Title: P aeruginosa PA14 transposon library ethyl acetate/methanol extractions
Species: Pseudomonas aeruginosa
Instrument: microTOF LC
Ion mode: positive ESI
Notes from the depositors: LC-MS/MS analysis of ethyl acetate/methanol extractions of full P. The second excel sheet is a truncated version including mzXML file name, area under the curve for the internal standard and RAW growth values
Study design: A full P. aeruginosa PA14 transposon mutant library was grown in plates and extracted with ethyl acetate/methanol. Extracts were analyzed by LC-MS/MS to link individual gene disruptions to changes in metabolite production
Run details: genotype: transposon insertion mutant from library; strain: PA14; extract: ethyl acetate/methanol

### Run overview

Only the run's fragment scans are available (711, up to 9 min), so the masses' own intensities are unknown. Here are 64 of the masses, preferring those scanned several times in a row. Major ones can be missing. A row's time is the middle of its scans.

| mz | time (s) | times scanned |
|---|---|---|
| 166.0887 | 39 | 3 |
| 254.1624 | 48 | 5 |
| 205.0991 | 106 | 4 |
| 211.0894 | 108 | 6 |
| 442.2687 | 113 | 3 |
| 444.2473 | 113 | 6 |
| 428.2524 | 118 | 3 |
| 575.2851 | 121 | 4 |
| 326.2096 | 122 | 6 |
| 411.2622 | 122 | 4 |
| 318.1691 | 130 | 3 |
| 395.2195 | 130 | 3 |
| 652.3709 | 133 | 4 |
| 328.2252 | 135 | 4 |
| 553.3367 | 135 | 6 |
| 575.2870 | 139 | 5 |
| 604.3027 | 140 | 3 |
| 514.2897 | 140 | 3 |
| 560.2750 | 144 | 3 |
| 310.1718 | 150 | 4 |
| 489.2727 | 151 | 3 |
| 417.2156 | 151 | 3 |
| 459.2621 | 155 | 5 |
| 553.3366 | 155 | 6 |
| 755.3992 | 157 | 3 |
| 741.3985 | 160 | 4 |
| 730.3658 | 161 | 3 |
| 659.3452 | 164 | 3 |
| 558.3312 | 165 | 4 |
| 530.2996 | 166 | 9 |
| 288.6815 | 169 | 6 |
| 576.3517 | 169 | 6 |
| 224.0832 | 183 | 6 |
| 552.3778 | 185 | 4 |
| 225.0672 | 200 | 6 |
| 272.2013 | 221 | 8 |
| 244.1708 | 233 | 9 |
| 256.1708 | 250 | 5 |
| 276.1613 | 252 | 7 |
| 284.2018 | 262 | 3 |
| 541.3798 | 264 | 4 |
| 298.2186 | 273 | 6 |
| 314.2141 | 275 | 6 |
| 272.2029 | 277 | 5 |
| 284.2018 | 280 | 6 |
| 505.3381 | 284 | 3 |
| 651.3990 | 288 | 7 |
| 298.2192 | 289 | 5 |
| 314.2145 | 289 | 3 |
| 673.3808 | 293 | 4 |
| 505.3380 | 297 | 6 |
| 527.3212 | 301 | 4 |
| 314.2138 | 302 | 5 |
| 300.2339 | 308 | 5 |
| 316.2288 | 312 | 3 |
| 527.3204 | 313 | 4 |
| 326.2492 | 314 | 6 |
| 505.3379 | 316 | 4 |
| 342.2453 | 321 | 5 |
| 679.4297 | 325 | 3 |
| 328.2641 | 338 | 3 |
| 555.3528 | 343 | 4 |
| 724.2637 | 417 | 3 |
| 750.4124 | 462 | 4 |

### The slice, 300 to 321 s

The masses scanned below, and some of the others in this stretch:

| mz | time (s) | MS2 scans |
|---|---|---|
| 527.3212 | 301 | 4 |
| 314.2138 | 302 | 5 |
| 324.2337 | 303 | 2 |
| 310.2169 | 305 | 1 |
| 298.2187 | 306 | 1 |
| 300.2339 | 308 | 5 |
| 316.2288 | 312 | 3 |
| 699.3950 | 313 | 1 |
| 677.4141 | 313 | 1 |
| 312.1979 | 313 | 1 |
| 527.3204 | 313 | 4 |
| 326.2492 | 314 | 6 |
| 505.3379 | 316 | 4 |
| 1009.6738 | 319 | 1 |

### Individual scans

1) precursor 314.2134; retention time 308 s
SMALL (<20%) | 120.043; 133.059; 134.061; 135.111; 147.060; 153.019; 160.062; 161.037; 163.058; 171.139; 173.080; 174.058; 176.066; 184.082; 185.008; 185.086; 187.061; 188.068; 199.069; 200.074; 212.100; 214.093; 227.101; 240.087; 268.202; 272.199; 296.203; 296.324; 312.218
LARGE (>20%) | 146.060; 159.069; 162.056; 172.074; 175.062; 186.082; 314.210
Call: C20H28NO2+; most likely C20H27NO2 as [M+H]+. No structure assigned. Confidence 0.73. Likely class: Quinolines and derivatives.
Ranked candidates for C20H27NO2 [M+H]+:
- 1-hydroxy-2-[(Z)-undec-4-enyl]quinolin-4-one, CCCCCCC=CCCCc1cc(=O)c2ccccc2n1O (38%)
- 1-methoxy-3-methyl-2-[(E)-non-2-enyl]quinolin-4-one, CCCCCCC=CCc1c(C)c(=O)c2ccccc2n1OC (8%)
- 2-((Z)-undec-4'-enyl)-4-hydroxyquinoline N-oxide, CCCCCCC=CCCCc1cc(O)c2ccccc2[n+]1[O-] (5%)
- not listed (49%)
Fragment ions:
- 120.043 C7H6NO+
- 134.061 C8H8NO+
- 146.060 C9H8NO+
- 162.056 C9H8NO2+
- 171.139 C10H19O2+
- 172.074 C11H10NO+
- 188.068 C11H10NO2+
- 272.199 C18H26NO+
- 296.203 C20H26NO+
- 314.210 precursor

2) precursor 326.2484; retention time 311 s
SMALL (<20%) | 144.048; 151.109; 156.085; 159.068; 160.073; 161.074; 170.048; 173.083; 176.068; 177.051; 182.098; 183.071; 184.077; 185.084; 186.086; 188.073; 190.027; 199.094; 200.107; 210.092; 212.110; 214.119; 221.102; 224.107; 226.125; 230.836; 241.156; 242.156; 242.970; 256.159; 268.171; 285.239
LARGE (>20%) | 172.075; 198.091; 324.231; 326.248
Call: C22H32NO+; most likely C22H31NO as [M+H]+. No structure assigned. Confidence 0.97. Likely class: Quinolines and derivatives.
Fragment ions:
- 172.075 C11H10NO+
- 182.098 C13H12N+
- 184.077 C12H10NO+
- 198.091 C13H12NO+
- 200.107 C13H14NO+
- 226.125 C15H16NO+
- 242.156 C16H20NO+
- 326.248 precursor

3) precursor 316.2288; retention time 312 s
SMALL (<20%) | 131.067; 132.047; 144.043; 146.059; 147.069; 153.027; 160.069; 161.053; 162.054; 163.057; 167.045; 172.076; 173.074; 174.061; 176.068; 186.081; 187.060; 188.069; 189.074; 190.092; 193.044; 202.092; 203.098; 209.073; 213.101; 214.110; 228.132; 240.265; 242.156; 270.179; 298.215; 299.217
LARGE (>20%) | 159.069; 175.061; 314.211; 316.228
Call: C20H30NO2+; most likely C20H29NO2 as [M+H]+. No structure assigned. Confidence 0.95. Likely class: Quinolines and derivatives.
Ranked candidates for C20H29NO2 [M+H]+:
- 1-hydroxy-2-undecylquinolin-4-one, CCCCCCCCCCCc1cc(=O)c2ccccc2n1O (46%)
- 3-hydroxy-2-undecyl-1H-quinolin-4-one, CCCCCCCCCCCc1[nH]c2ccccc2c(=O)c1O (6%)
- 2-decyl-1-hydroxy-3-methylquinolin-4-one, CCCCCCCCCCc1c(C)c(=O)c2ccccc2n1O (4%)
- not listed (44%)
Fragment ions:
- 144.043 C9H6NO+
- 146.059 C9H8NO+
- 162.054 C9H8NO2+
- 172.076 C11H10NO+
- 188.069 C11H10NO2+
- 242.156 C16H20NO+
- 298.215 C20H28NO+
- 316.228 precursor

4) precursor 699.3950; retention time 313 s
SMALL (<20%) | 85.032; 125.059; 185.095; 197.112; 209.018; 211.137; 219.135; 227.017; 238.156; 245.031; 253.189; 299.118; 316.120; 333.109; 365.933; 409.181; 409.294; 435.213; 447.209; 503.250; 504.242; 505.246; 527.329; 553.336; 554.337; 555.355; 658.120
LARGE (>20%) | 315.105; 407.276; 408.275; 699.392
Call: C34H60NaO13+; most likely C34H60O13 as [M+Na]+. No structure assigned. Confidence 0.91. Likely class: Fatty Acyls. This scan alone may not settle the call.
Ranked candidates for C34H60O13 [M+Na]+:
- CCCCCCCC=CC(CC(=O)O)OC(=O)CC(CCCCCCC)OC1OC(C)C(O)C(O)C1OC1OC(C)C(O)C(O)C1O (in silico) (11%)
- not listed (89%)
Fragment ions:
- 125.059 C7H9O2+
- 219.135 C12H20NaO2+
- 245.031 C9H9O8+
- 409.181 C19H30NaO8+
- 447.209 C17H35O13+
- 699.392 precursor

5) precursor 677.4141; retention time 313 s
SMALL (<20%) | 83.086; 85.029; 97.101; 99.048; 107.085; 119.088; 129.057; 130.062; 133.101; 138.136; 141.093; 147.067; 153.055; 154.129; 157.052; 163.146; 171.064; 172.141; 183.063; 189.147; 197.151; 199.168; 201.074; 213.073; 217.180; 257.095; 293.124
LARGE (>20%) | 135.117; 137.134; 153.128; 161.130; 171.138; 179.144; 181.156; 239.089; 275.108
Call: Elutes with scan 4, and together they fit one molecule, C34H60O13, as [M+Na]+ there and [M+H]+ here. The ion is then C34H61O13+.
Ranked candidates for C34H60O13 [M+H]+:
- CCCCCC=CCCC(CC(=O)OC(CCCCCCC)CC(=O)O)OC1OC(C)C(O)C(O)C1OC1OC(C)C(O)C(O)C1O (7%)
- CCCCCCCC=CC(CC(=O)O)OC(=O)CC(CCCCCCC)OC1OC(C)C(O)C(O)C1OC1OC(C)C(O)C(O)C1O (in silico) (5%)
- not listed (88%)
Fragment ions:
- 83.086 C6H11+
- 85.029 C4H5O2+
- 97.101 C7H13+
- 107.085 C8H11+
- 129.057 C6H9O3+
- 133.101 C10H13+
- 135.117 C10H15+
- 137.134 C10H17+
- 153.055 C8H9O3+
- 153.128 C10H17O+
- 171.064 C8H11O4+
- 171.138 C10H19O2+
- 179.144 C12H19O+
- 189.147 C10H21O3+
- 199.168 C12H23O2+
- 201.074 C9H13O5+
- 213.073 C10H13O5+
- 217.180 C12H25O3+
- 239.089 C12H15O5+
- 257.095 C19H13O+
- 275.108 C19H15O2+
- 293.124 C12H21O8+

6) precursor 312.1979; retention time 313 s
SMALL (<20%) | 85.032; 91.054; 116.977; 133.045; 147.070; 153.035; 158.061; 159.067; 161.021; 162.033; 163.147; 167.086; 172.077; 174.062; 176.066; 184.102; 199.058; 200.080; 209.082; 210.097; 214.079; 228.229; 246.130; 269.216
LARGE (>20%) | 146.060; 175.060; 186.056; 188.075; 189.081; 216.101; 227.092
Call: Ion formula probably C20H26NO2+. This scan alone may not settle the call. Much of the strong signal is not assigned to this ion.

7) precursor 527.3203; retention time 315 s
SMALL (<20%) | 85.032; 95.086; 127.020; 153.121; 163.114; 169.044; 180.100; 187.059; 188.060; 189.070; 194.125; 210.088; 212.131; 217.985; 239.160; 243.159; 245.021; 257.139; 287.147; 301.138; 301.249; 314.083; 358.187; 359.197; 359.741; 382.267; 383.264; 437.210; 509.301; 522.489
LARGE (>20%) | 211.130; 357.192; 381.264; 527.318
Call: [M+Na]+ of C26H48O9; probably Rha-C10-C10, CCCCCCCC(CC(=O)O)OC(=O)CC(CCCCCCC)OC1OC(C)C(O)C(O)C1O or a near isomer. Confidence 0.78. Likely class: Fatty Acyls.
Fragment ions:
- 95.086 C7H11+
- 189.070 C15H9+
- 211.130 C10H20NaO3+
- 239.160 C12H24NaO3+
- 257.139 C13H21O5+
- 301.249 C19H34NaO+
- 383.264 C18H39O8+
- 527.318 precursor

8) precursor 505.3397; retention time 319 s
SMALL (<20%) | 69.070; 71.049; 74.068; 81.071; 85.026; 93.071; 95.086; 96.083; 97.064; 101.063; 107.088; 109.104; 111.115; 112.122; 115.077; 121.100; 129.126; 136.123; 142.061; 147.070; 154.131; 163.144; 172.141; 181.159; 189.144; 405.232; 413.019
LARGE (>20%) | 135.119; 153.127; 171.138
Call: Elutes with scan 7, and the two masses fit one molecule, C26H48O9, as [M+Na]+ there and [M+H]+ here. [M+H]+ of C26H48O9; probably Rha-C10-C10, CCCCCCCC(CC(=O)O)OC(=O)CC(CCCCCCC)OC1OC(C)C(O)C(O)C1O or a near isomer. Confidence 0.80. Likely class: Fatty Acyls.
Fragment ions:
- 97.064 C6H9O+
- 153.127 C10H17O+
- 171.138 C10H19O2+

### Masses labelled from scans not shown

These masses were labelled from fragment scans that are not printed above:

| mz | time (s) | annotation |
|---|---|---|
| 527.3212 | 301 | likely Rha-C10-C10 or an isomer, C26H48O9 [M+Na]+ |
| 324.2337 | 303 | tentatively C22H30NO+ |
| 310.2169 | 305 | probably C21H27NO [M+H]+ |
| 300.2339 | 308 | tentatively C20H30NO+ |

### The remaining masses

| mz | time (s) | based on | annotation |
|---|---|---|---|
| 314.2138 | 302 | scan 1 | probably C20H27NO2 [M+H]+ |
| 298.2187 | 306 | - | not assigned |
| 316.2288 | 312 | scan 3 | probably C20H29NO2 [M+H]+ |
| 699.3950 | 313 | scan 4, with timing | probably [M+Na]+ of the molecule that gives 677.4141 (C34H60O13) |
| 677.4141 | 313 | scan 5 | probably C34H60O13 [M+H]+ |
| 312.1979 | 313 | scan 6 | tentatively C20H26NO2+ (the spectrum may be mixed) |
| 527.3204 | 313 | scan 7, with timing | probably [M+Na]+ of the molecule that gives 505.3379 (likely Rha-C10-C10 or an isomer) |
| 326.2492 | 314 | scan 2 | probably C22H31NO [M+H]+ |
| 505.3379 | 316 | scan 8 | likely Rha-C10-C10 or an isomer, C26H48O9 [M+H]+ |
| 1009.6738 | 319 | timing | probably [2M+H]+ of the molecule that gives 505.3379 (likely Rha-C10-C10 or an isomer) |

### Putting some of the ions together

- At 313 s, 2 masses probably come from one molecule, C34H60O13: 677.4141 [M+H]+ and 699.3950 [M+Na]+.
- At 316 s, 3 masses probably come from one molecule, likely Rha-C10-C10 or an isomer (C26H48O9): 505.3379 [M+H]+, 527.3204 [M+Na]+ and 1009.6738 [2M+H]+.